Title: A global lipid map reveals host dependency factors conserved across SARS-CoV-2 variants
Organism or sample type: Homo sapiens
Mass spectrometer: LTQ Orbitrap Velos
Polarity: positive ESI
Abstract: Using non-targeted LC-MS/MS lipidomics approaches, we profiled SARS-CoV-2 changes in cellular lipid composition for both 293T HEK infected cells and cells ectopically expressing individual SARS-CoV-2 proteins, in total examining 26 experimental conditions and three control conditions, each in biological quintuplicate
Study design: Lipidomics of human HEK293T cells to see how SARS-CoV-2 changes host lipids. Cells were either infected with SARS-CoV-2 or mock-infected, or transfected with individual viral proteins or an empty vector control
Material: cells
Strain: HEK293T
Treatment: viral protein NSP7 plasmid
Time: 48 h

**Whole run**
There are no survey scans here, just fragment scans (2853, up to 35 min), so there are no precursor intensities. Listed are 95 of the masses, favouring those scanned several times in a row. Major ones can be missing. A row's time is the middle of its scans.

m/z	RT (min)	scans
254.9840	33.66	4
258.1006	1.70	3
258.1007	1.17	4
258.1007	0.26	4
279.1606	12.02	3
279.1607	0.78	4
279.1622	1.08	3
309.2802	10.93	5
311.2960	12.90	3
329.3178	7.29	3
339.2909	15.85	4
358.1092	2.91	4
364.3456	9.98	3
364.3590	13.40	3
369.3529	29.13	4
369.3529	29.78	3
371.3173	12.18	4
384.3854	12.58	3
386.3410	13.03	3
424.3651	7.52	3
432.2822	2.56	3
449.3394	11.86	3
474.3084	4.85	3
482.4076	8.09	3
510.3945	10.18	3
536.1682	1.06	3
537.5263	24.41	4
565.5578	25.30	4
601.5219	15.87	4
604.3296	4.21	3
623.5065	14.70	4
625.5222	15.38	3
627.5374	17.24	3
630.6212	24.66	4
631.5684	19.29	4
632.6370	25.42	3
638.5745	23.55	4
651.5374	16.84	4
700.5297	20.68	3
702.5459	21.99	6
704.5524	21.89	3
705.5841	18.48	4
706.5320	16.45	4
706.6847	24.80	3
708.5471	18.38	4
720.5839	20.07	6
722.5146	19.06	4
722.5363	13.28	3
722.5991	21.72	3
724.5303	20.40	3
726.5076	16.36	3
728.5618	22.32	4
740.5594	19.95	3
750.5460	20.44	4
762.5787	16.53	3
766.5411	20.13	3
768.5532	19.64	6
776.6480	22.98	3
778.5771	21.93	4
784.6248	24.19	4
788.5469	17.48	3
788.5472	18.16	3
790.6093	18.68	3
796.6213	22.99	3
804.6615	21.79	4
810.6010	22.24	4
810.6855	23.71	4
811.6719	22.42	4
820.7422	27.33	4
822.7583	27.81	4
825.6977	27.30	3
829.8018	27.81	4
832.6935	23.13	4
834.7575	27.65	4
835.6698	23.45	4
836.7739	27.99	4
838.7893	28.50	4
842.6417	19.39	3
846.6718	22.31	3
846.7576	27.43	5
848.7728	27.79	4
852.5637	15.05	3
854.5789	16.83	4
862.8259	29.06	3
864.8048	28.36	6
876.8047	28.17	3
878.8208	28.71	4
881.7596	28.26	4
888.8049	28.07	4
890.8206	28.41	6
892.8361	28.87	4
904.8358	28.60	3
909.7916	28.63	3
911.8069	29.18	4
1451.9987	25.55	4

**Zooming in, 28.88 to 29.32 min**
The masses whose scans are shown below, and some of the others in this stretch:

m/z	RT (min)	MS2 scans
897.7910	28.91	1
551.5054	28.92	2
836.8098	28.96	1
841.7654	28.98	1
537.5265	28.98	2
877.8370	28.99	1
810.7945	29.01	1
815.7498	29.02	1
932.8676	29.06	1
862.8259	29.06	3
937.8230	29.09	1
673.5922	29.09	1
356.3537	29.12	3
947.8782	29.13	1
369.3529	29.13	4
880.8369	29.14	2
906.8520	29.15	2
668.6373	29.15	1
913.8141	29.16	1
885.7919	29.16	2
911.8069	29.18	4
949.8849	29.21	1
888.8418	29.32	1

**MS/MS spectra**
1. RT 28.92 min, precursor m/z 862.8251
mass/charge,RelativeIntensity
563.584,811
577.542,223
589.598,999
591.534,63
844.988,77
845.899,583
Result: Best ion formula, uncertain: C55H108NO5+. A better scan would help confirm this.

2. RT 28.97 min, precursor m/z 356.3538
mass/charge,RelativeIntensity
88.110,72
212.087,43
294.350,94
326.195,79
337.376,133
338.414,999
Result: Best ion formula, uncertain: C22H46NO2+. Much of the strong signal is not assigned to this ion.

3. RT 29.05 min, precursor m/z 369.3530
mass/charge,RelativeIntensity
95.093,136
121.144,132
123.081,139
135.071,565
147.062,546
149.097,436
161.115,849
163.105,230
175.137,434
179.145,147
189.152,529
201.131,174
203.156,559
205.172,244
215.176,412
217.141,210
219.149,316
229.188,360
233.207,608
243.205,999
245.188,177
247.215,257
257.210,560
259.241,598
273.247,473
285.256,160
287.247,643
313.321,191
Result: Best ion formula, uncertain: C27H45+. A better scan would help confirm this. Much of the strong signal is not assigned to this ion.

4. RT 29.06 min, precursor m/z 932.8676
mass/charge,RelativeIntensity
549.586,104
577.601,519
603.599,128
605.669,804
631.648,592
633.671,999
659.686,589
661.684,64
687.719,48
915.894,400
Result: Best ion formula, uncertain: C59H114NO6+.

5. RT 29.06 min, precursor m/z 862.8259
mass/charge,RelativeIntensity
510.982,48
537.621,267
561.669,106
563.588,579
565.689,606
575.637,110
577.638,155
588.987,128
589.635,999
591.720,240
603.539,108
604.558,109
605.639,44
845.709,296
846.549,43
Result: Best ion formula, uncertain: C55H108NO5+.

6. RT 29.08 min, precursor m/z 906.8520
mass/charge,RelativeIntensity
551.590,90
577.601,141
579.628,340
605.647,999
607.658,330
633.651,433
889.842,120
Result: Best ion formula, uncertain: C57H112NO6+.

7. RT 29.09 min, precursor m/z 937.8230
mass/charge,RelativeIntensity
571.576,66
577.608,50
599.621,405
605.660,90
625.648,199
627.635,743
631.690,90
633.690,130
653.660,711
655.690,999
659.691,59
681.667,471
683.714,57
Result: Ion formula C59H110NaO6+; adduct and structure open. A better scan would help confirm this.

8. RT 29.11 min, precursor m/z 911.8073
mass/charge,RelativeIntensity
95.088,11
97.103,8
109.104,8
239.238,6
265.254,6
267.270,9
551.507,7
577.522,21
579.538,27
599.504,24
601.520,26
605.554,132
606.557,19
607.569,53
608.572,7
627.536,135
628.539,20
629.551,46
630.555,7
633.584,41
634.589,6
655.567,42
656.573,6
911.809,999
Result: C57H108NaO6+; most likely C57H108O6 as [M+Na]+. No structure assigned. Estimated probability 0.87. Likely class: Glycerolipids.
Annotated peaks: 239.238 = C16H31O+; 265.254 = C18H33O+; 267.270 = C18H35O+; 551.507 = C35H67O4+; 577.522 = C37H69O4+; 579.538 = C37H71O4+; 599.504 = C37H68NaO4+; 601.520 = C37H70NaO4+; 605.554 = C39H73O4+; 607.569 = C39H75O4+; 627.536 = C39H72NaO4+; 629.551 = C39H74NaO4+; 633.584 = C41H77O4+; 655.567 = C41H76NaO4+; 911.809 = C57H108NaO6+ (precursor)

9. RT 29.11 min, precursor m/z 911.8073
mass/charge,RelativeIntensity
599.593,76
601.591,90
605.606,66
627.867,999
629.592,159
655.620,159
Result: Ion formula C57H108NaO6+; adduct and structure open. A better scan would help confirm this. Much of the strong signal is not assigned to this ion.

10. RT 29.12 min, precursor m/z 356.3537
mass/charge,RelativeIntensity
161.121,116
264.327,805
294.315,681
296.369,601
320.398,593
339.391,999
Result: Best ion formula, uncertain: C22H46NO2+. Much of the strong signal is not assigned to this ion.

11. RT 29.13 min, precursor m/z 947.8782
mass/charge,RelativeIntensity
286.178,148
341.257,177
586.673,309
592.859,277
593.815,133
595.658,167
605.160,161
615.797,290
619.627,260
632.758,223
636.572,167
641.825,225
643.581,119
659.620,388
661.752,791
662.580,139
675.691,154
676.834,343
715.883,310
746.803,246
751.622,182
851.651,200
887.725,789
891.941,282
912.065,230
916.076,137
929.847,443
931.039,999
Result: Best ion formula, uncertain: C59H115N2O6+. This ion alone may not settle the call.

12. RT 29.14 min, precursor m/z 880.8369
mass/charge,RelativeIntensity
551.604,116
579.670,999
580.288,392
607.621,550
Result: Best ion formula, uncertain: C55H110NO6+.

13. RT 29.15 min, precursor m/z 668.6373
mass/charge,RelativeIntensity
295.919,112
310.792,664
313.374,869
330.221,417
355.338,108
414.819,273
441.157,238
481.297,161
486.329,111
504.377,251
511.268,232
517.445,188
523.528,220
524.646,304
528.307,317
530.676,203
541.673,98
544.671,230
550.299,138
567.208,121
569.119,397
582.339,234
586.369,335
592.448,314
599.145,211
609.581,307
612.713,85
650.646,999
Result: Best ion formula, uncertain: C45H82NO2+. A better scan would help confirm this.

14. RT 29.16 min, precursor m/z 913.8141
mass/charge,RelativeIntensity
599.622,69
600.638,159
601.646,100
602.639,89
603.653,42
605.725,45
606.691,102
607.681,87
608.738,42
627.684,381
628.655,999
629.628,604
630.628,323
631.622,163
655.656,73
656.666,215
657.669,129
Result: Best ion formula, uncertain: C57H108NaO6+.

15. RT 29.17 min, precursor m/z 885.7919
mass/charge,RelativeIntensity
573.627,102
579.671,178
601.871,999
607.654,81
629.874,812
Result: Ion formula C55H106NaO6+; adduct and structure open. A better scan would help confirm this. Much of the strong signal is not assigned to this ion.

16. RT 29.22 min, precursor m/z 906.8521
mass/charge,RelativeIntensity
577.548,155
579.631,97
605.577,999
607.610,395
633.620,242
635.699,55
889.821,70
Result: Elutes with scan 8, and the two masses fit one molecule, C57H108O6, as [M+Na]+ there and [M+NH4]+ here. That would make the ion C57H112NO6+.
Annotated peaks: 633.620 = C42H81O3+

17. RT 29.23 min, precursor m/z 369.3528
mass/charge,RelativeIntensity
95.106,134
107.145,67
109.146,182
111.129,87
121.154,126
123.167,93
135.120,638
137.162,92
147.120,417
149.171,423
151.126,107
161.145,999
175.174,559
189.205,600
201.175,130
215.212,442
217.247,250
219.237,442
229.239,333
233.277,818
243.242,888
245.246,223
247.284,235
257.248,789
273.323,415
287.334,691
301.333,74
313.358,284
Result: Ion formula C27H45+; adduct and structure open. A better scan would help confirm this. Much of the strong signal is not assigned to this ion.

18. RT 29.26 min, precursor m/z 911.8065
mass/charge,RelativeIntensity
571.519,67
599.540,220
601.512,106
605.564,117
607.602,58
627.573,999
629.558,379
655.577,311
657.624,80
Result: C57H108NaO6+; most likely C57H108O6 as [M+Na]+. No structure assigned. Estimated probability 0.81. Likely class: Glycerolipids. A better scan would help confirm this.
Annotated peaks: 599.540 = C38H72NaO3+; 605.564 = C41H74NaO+

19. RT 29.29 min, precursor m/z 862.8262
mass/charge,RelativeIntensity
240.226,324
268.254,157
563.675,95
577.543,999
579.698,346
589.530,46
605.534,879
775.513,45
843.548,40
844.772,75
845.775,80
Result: Best ion formula, uncertain: C55H108NO5+.

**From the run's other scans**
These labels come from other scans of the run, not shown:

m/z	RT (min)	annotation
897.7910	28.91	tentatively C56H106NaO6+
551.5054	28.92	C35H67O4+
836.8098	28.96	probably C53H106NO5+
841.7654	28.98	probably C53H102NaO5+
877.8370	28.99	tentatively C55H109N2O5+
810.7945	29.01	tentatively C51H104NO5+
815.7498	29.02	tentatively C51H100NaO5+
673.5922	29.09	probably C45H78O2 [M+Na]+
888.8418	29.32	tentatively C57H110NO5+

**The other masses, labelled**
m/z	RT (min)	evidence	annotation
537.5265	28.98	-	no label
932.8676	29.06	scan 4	tentatively C59H114NO6+
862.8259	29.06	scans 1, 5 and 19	tentatively C55H108NO5+
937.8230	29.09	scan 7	probably C59H110NaO6+
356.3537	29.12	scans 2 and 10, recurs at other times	tentatively C22H46NO2+ (the spectrum may be mixed) (perhaps background, or a peak's tail)
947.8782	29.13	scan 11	tentatively C59H115N2O6+
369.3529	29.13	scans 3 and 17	tentatively C27H45+ (the spectrum may be mixed)
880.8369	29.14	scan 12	tentatively C55H110NO6+
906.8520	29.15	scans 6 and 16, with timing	probably [M+NH4]+ of the molecule that gives 911.8069 (C57H108O6)
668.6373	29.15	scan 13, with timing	probably [M+NH4]+ of the molecule that gives 673.5922 (C45H78O2)
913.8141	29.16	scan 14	perhaps an isotope peak of C57H108NaO6+
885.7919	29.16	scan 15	probably C55H106NaO6+ (the spectrum may be mixed)
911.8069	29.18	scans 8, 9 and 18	probably C57H108O6 [M+Na]+
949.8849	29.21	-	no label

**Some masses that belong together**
- At 29.09 min, 2 masses probably come from one molecule, C45H78O2: 673.5922 [M+Na]+ and 668.6373 [M+NH4]+.
- At 29.18 min, 2 masses probably come from one molecule, C57H108O6: 911.8069 [M+Na]+ and 906.8520 [M+NH4]+.